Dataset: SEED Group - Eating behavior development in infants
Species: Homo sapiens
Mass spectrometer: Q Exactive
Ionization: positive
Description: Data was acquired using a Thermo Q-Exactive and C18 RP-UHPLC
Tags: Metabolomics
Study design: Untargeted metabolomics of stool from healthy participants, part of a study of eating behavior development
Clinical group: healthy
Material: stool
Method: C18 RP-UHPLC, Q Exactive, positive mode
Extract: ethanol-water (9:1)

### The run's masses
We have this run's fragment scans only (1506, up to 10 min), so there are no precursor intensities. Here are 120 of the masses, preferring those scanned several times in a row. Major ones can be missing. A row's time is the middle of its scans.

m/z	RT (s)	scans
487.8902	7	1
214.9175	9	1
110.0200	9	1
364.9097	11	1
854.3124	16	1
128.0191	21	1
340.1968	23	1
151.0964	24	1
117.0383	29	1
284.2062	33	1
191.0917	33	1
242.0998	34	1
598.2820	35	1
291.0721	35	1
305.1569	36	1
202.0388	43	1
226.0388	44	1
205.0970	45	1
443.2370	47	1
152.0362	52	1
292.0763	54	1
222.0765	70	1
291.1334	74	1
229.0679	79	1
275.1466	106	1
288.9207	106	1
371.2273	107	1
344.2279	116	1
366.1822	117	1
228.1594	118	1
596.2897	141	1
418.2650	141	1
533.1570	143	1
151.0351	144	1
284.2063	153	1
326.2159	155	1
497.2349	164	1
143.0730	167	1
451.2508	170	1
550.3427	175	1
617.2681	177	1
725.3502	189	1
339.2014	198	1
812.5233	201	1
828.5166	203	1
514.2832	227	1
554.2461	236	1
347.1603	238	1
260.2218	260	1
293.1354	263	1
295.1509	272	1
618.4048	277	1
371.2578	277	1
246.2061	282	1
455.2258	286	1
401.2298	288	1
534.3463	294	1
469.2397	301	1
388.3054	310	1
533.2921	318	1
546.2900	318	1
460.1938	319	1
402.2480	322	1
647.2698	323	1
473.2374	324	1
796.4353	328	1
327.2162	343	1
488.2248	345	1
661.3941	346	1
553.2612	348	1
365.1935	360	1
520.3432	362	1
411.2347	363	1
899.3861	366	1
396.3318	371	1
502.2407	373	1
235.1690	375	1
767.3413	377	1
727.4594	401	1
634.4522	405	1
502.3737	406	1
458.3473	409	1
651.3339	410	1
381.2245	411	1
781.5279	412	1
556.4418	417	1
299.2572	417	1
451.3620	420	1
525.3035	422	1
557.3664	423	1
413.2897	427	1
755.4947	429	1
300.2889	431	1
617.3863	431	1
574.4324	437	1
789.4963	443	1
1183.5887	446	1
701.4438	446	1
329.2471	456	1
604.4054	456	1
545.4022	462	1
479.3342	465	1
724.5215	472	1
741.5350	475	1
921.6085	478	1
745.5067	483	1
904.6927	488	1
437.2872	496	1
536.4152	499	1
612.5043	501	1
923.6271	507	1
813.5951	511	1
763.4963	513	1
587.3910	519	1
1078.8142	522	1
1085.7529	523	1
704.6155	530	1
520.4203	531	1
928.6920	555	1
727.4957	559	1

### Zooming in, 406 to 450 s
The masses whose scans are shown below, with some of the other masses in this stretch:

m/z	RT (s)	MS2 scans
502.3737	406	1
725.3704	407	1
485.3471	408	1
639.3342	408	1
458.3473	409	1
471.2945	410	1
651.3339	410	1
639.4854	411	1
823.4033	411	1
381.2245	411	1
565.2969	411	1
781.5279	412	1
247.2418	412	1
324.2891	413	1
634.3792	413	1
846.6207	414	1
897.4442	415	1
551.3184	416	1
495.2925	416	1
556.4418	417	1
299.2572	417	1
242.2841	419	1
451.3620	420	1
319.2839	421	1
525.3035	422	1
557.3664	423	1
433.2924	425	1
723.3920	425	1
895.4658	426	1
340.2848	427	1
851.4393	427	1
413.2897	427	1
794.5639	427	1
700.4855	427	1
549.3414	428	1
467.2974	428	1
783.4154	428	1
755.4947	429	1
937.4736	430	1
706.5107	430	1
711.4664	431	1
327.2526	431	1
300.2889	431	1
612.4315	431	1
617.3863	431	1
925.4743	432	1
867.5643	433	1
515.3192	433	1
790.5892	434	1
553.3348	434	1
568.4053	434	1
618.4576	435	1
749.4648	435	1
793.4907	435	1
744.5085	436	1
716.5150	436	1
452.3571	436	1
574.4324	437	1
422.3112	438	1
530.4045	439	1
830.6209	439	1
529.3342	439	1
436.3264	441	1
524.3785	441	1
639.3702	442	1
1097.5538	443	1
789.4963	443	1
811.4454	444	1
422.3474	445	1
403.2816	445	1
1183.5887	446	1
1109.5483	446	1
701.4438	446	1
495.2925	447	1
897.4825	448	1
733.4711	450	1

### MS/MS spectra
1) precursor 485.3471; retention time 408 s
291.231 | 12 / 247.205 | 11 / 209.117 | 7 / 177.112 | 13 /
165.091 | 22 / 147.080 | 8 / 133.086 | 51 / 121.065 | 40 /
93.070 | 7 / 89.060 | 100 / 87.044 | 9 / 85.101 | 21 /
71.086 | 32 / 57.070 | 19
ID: Tentatively CCCCCCCCCc1ccc(OCCOCCOCCOCCOCCOCCO)cc1 or a related isomer (C27H48O7, [M+H]+). Class: Phenol ethers.
Ranked candidates for C27H48O7 [M+H]+:
  CCCCCCCCCc1ccc(OCCOCCOCCOCCOCCOCCO)cc1 0.32
  CCCCCCC(C)(C)c1ccc(OCCOCCOCCOCCOCCOCCO)cc1 0.12
  CCC(C)CCC(CC)c1ccc(OCCOCCOCCOCCOCCOCCO)cc1 0.04
  none of these 0.52

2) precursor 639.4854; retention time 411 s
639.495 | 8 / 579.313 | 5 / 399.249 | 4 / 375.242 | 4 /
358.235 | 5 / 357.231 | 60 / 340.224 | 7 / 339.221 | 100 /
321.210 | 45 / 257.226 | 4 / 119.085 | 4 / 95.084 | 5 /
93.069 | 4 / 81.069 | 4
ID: Tentative formulas, best first: C36H68N2O5P+, score 0.08. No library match.

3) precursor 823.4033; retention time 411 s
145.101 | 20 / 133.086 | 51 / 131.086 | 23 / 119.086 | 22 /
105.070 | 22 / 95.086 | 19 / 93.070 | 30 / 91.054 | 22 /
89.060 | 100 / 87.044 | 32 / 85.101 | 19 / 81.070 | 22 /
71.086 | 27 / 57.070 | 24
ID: Low-mass fragments fit 93.070 C7H9+, 89.060 C4H9O2+, 87.044 C4H7O2+, 71.086 C5H11+, 57.070 C4H9+. No formula scored well. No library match.

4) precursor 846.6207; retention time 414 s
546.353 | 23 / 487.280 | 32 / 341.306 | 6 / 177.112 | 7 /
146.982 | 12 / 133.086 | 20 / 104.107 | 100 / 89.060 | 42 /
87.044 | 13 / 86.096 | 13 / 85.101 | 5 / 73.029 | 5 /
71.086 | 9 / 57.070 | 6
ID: Low-mass fragments fit 104.107 C5H14NO+, 89.060 C4H9O2+, 87.044 C4H7O2+, 86.096 C5H12N+, 71.086 C5H11+. No formula scored well. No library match.

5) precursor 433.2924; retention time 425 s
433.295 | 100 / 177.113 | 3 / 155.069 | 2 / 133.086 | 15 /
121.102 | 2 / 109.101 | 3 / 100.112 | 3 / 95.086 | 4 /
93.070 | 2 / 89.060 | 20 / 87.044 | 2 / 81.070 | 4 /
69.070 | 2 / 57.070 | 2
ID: Low-mass fragments fit 109.101 C8H13+, 100.112 C6H14N+, 95.086 C7H11+, 89.060 C4H9O2+, 81.070 C6H9+. No formula scored well. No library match.

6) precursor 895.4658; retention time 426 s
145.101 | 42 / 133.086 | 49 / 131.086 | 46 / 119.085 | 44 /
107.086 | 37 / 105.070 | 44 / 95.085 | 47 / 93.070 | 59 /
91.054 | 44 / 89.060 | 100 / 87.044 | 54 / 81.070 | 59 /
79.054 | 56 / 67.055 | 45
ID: Low-mass fragments fit 93.070 C7H9+, 89.060 C4H9O2+, 87.044 C4H7O2+, 81.070 C6H9+, 79.054 C6H7+. No formula scored well. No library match.

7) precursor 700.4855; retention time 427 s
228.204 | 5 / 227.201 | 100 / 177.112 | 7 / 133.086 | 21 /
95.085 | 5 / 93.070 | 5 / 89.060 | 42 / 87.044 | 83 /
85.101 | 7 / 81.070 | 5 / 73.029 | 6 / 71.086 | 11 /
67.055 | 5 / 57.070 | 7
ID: Likely CCCCCCCCCCCC(=O)OCCOCCOCCOCCOCCOCCOCCOCCOCCOCCOC(C)=O or a close isomer (C34H66O13, [M+NH4]+).

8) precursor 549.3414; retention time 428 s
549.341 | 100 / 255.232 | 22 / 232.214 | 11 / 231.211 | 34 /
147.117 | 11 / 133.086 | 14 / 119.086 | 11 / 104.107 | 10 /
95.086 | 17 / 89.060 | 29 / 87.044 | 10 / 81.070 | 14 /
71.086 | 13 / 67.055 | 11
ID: Low-mass fragments fit 147.117 C11H15+, 95.086 C7H11+, 89.060 C4H9O2+, 81.070 C6H9+, 71.086 C5H11+. No formula scored well. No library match.

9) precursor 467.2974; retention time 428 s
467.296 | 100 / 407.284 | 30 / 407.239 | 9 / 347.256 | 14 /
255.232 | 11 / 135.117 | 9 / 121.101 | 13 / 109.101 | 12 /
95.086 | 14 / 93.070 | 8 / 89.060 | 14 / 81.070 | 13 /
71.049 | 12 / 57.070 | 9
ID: Ion C24H44NaO7+, likely [M+Na]+ of C24H44O7; structure open.

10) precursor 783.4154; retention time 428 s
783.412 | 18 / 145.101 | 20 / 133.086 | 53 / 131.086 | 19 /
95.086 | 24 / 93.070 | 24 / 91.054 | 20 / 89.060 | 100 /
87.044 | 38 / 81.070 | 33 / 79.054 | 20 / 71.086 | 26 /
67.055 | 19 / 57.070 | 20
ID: Low-mass fragments fit 93.070 C7H9+, 89.060 C4H9O2+, 87.044 C4H7O2+, 81.070 C6H9+, 71.086 C5H11+. No formula scored well. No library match. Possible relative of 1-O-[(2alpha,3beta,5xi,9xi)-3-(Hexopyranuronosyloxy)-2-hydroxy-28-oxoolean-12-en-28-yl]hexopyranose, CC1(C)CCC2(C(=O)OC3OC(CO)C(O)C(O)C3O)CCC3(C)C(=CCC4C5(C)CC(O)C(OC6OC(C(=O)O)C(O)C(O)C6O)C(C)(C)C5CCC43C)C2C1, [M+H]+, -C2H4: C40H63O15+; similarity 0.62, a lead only.

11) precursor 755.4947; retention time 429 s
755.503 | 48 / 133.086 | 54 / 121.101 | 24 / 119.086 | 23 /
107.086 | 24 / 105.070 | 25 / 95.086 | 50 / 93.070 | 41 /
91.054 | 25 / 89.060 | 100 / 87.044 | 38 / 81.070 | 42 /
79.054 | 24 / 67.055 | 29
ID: Low-mass fragments fit 95.086 C7H11+, 93.070 C7H9+, 89.060 C4H9O2+, 87.044 C4H7O2+, 81.070 C6H9+. Tentative formulas, best first: C41H71O12+, score 0.54. If right, neutral C41H70O12, [M+H]+. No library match.

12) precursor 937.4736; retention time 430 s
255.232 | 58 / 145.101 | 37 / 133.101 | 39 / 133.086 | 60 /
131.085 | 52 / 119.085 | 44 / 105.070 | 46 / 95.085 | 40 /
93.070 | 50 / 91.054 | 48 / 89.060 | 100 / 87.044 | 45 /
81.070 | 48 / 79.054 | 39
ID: Low-mass fragments fit 131.085 C10H11+, 93.070 C7H9+, 91.054 C7H7+, 89.060 C4H9O2+, 81.070 C6H9+. No formula scored well. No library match.

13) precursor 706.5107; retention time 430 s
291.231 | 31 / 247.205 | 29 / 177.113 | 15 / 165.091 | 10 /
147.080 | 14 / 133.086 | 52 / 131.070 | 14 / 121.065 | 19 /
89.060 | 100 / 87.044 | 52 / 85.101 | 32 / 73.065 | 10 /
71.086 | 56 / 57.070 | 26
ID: Tentatively CCCCCCCCCc1ccc(OCCOCCOCCOCCOCCOCCOCCOCCOCCOCCOCC)cc1 or a related isomer (C37H68O11, [M+NH4]+).
Ranked candidates for C37H68O11 [M+NH4]+:
  CCCCCCCCCc1ccc(OCCOCCOCCOCCOCCOCCOCCOCCOCCOCCOCC)cc1 0.23
  CCCCCCCCCCCc1ccc(OCCOCCOCCOCCOCCOCCOCCOCCOCCOCCO)cc1 (in silico) 0.04
  none of these 0.73

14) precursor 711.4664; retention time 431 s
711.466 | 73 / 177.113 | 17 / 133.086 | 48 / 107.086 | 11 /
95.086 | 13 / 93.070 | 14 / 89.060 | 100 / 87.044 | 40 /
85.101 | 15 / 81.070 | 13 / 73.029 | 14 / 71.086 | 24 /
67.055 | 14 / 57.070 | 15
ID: Appears at about the same time as scan 13, and the two masses fit one molecule, C37H68O11, as [M+NH4]+ there and [M+Na]+ here. Tentatively CCCCCCCCCc1ccc(OCCOCCOCCOCCOCCOCCOCCOCCOCCOCCOCC)cc1 or a related isomer (C37H68O11, [M+Na]+). Another ion of the same compound would help confirm this.

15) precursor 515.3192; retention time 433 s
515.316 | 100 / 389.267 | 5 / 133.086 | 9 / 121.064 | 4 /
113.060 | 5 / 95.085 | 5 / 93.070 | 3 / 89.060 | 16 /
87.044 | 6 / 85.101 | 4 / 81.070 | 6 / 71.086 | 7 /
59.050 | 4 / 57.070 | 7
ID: Low-mass fragments fit 89.060 C4H9O2+, 87.044 C4H7O2+, 81.070 C6H9+, 71.086 C5H11+, 57.070 C4H9+. Tentative formulas, best first: C25H48NaO9+, score 0.24; C27H47O9+, score 0.11. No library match.

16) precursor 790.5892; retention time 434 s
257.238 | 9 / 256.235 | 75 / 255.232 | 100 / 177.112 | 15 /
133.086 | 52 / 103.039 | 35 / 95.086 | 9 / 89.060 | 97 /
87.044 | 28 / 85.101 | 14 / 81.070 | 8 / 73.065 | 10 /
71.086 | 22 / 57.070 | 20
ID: Tentative composition C39H84NO14+. This scan alone may not settle the call.
Ranked candidates for C39H80O14 [M+NH4]+:
  CCCCCCCCCCCCCOCCOCCOCCOCCOCCOCCOCCOCCOCCOCCOCCOCCOCCO 0.31
  none of these 0.69

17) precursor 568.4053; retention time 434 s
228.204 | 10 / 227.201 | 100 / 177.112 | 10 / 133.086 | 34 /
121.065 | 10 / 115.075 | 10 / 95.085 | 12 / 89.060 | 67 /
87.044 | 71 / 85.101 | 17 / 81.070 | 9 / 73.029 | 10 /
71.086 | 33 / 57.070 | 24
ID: Tentatively CCCCCCCCCCCC(=O)OCCOCCOCCOCCOCCOCCOCCC(=O)OC or a related isomer (C28H54O10, [M+NH4]+).
Ranked candidates for C28H54O10 [M+NH4]+:
  CCCCCCCCCCCC(=O)OCCOCCOCCOCCOCCOCCOCCC(=O)OC 0.41
  CCCCCCCCCCCC(=O)OCCOCCOCCOCCOCCOCCOCCOC(C)=O 0.26
  none of these 0.33

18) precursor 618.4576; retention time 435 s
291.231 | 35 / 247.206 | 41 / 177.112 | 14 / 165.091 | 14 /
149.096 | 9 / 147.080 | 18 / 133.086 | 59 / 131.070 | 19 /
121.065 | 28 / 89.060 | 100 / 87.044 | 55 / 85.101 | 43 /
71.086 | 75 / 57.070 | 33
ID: Tentative composition C33H64NO9+.

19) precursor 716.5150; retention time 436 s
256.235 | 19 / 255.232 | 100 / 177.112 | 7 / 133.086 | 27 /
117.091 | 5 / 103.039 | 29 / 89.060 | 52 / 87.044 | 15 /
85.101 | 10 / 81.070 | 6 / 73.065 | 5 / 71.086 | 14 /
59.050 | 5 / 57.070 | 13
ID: Ion C35H74NO13+, likely [M+NH4]+ of C35H70O13; structure open.
Ranked candidates for C35H70O13 [M+NH4]+:
  CCCCCCCCCCCCCOCCOCCOCCOCCOCCOCCOCCOCCOCCOCCOCC(=O)O 0.49
  none of these 0.51

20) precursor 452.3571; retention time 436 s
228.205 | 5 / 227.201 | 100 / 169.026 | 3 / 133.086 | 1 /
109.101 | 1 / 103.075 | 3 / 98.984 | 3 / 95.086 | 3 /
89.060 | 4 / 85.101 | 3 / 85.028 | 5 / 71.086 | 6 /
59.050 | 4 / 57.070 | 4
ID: Tentatively CCCCCCCCCCCC(=O)OCCOCCOCCOCCOCCOC or a related isomer (C23H46O7, [M+NH4]+).

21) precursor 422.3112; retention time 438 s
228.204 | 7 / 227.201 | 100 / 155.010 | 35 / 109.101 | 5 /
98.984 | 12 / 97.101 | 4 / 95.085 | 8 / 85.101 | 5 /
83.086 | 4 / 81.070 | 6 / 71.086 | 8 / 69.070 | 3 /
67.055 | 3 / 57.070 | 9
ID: Ion C21H44NO7+, likely [M+NH4]+ of C21H40O7; structure open. This scan alone may not settle the call.
Ranked candidates for C21H40O7 [M+NH4]+:
  CCCCCCCCCCCC(=O)OCCOCCOCCOCC(=O)OC 0.23
  3-[2-[2-(2-dodecanoyloxyethoxy)ethoxy]ethoxy]propanoic acid, CCCCCCCCCCCC(=O)OCCOCCOCCOCCC(=O)O 0.18
  none of these 0.59

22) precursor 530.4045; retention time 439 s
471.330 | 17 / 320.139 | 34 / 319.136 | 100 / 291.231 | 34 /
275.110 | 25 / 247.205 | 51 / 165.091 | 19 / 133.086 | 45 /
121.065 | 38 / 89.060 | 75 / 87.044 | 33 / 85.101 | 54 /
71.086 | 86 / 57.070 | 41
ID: Ion C29H56NO7+, likely [M+NH4]+ of C29H52O7; structure open.
Ranked candidates for C29H52O7 [M+NH4]+:
  CCCCCCCCCc1ccc(OCCOCCOCCOCCOCCOCCOCC)cc1 0.06
  CCCCCCCCCCCc1ccc(OCCOCCOCCOCCOCCOCCO)cc1 (in silico) 0.05
  none of these 0.89

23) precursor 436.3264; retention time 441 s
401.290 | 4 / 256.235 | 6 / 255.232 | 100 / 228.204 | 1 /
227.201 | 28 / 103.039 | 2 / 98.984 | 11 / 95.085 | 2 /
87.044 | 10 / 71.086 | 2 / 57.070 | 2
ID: Ion C22H46NO7+, likely [M+NH4]+ of C22H42O7; structure open.
Ranked candidates for C22H42O7 [M+NH4]+:
  CCCCCCCCCCCCCC(=O)OCCOCCOCCOCC(=O)O (in silico) 0.16
  2-[2-[2-(2-acetyloxyethoxy)ethoxy]ethoxy]ethyl dodecanoate, CCCCCCCCCCCC(=O)OCCOCCOCCOCCOC(C)=O 0.09
  none of these 0.75

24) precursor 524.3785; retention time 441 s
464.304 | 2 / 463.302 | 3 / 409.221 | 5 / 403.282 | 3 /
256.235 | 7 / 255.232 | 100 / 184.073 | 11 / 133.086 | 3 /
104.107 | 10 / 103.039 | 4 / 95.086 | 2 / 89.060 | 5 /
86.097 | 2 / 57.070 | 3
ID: Ion C26H54NO9+, likely [M+NH4]+ of C26H50O9; structure open. This scan alone may not settle the call.
Ranked candidates for C26H50O9 [M+NH4]+:
  CCCCCCCCCCCC(=O)OCCOCCOCCOCCOCCOCCC(=O)OC 0.11
  CCCCCCCCCCCC(=O)OCCOCCOCCOCCOCCOCCOC(C)=O 0.09
  none of these 0.80

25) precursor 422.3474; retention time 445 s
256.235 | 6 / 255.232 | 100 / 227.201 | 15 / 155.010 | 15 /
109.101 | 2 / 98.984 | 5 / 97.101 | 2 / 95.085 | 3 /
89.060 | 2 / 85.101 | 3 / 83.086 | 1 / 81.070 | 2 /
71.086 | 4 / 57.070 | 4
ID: Tentative composition C22H48NO6+. Some main peaks are unassigned, so the spectrum may be mixed.

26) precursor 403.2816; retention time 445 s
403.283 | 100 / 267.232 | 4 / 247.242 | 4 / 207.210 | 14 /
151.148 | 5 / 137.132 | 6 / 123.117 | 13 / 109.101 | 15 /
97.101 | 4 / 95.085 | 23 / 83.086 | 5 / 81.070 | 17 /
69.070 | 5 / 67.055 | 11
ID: Tentative composition C23H40NaO4+. Another ion of the same compound would help confirm this.

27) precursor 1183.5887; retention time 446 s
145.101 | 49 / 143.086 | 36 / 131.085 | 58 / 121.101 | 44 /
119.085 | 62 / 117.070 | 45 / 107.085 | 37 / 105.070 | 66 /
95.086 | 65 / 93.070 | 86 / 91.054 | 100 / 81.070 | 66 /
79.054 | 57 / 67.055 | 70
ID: Low-mass fragments fit 105.070 C8H9+, 93.070 C7H9+, 91.054 C7H7+, 81.070 C6H9+, 67.055 C5H7+. No formula scored well. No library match.

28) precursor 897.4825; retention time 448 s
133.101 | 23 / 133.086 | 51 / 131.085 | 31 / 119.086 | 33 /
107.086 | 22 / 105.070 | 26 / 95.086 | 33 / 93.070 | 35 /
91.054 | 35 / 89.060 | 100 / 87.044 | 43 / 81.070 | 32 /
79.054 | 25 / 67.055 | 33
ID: Low-mass fragments fit 93.070 C7H9+, 91.054 C7H7+, 89.060 C4H9O2+, 87.044 C4H7O2+, 67.055 C5H7+. No formula scored well. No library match.

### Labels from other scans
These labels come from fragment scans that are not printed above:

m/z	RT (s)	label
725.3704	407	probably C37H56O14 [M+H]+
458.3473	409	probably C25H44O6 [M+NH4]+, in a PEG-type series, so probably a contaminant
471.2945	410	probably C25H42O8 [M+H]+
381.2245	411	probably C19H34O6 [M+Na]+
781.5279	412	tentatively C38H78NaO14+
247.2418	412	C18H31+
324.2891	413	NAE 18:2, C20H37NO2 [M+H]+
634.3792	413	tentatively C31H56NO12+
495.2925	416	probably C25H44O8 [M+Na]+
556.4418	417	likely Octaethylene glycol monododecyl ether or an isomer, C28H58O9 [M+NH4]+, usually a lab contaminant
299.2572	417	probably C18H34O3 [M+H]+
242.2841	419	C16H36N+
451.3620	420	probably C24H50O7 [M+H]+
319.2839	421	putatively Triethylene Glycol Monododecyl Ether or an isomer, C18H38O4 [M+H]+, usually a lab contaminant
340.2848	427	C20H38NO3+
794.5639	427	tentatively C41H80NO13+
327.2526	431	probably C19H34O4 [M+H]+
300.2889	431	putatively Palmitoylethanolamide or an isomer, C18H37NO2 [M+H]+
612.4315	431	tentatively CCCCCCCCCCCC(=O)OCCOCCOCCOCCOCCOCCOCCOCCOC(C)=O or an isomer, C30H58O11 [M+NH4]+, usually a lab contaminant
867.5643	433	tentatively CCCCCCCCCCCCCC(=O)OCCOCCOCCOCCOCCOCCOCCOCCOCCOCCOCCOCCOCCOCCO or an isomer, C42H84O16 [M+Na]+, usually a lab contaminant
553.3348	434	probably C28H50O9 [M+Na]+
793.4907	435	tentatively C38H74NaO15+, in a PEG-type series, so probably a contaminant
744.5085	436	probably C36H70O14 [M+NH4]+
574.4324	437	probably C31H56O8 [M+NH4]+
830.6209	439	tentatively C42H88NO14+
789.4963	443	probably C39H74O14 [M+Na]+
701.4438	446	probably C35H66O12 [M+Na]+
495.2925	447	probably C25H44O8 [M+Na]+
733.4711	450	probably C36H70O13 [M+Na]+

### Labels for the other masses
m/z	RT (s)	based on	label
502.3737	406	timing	probably [M+NH4]+ of the molecule that gives 485.3471 (tentatively CCCCCCCCCc1ccc(OCCOCCOCCOCCOCCOCCO)cc1 or an isomer), usually a lab contaminant
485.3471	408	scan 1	tentatively CCCCCCCCCc1ccc(OCCOCCOCCOCCOCCOCCO)cc1 or an isomer, C27H48O7 [M+H]+, usually a lab contaminant
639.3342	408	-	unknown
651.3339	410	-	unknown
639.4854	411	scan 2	unknown
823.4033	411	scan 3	unknown
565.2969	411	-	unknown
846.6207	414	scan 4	unknown
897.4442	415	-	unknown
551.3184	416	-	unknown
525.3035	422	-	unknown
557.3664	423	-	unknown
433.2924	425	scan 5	unknown
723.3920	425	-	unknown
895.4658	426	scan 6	unknown
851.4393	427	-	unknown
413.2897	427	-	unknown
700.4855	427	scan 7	likely CCCCCCCCCCCC(=O)OCCOCCOCCOCCOCCOCCOCCOCCOCCOCCOC(C)=O or an isomer, C34H66O13 [M+NH4]+, usually a lab contaminant
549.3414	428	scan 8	unknown
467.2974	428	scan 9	probably C24H44O7 [M+Na]+
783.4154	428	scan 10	unknown
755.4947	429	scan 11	unknown
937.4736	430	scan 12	unknown
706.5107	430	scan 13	tentatively CCCCCCCCCc1ccc(OCCOCCOCCOCCOCCOCCOCCOCCOCCOCCOCC)cc1 or an isomer, C37H68O11 [M+NH4]+, usually a lab contaminant
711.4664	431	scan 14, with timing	probably [M+Na]+ of the molecule that gives 706.5107 (C37H68O11), usually a lab contaminant
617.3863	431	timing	probably [M+Na]+ of the molecule that gives 612.4315 (C30H58O11), usually a lab contaminant
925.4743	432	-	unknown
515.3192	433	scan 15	unknown
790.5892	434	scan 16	tentatively C39H84NO14+
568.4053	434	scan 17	tentatively CCCCCCCCCCCC(=O)OCCOCCOCCOCCOCCOCCOCCC(=O)OC or an isomer, C28H54O10 [M+NH4]+, usually a lab contaminant
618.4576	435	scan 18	tentatively C33H64NO9+
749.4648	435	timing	probably [M+Na]+ of the molecule that gives 744.5085 (C36H70O14)
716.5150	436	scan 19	probably C35H70O13 [M+NH4]+
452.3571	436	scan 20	tentatively CCCCCCCCCCCC(=O)OCCOCCOCCOCCOCCOC or an isomer, C23H46O7 [M+NH4]+, usually a lab contaminant
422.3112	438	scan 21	probably C21H40O7 [M+NH4]+
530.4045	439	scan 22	probably C29H52O7 [M+NH4]+
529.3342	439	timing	probably [M+Na]+ of the molecule that gives 524.3785 (C26H50O9), in a PEG-type series, so probably a contaminant
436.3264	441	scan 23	probably C22H42O7 [M+NH4]+, in a PEG-type series, so probably a contaminant
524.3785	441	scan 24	probably C26H50O9 [M+NH4]+, in a PEG-type series, so probably a contaminant
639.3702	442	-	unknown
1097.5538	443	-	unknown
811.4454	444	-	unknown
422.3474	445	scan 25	tentatively C22H48NO6+ (the spectrum may be mixed)
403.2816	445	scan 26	tentatively C23H40NaO4+
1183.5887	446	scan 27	unknown
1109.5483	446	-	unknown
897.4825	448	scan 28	unknown

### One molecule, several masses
- At 408 s, 2 masses probably come from one molecule, tentatively CCCCCCCCCc1ccc(OCCOCCOCCOCCOCCOCCO)cc1 or an isomer (C27H48O7), usually a lab contaminant: 485.3471 [M+H]+ and 502.3737 [M+NH4]+.
- At 430 s, 2 masses probably come from one molecule, tentatively CCCCCCCCCc1ccc(OCCOCCOCCOCCOCCOCCOCCOCCOCCOCCOCC)cc1 or an isomer (C37H68O11), usually a lab contaminant: 706.5107 [M+NH4]+ and 711.4664 [M+Na]+.
- At 431 s, 2 masses probably come from one molecule, tentatively CCCCCCCCCCCC(=O)OCCOCCOCCOCCOCCOCCOCCOCCOC(C)=O or an isomer (C30H58O11), usually a lab contaminant: 612.4315 [M+NH4]+ and 617.3863 [M+Na]+.
- At 436 s, 2 masses probably come from one molecule, C36H70O14: 744.5085 [M+NH4]+ and 749.4648 [M+Na]+.
- At 441 s, 2 masses probably come from one molecule, C26H50O9, in a PEG-type series, so probably a contaminant: 524.3785 [M+NH4]+ and 529.3342 [M+Na]+.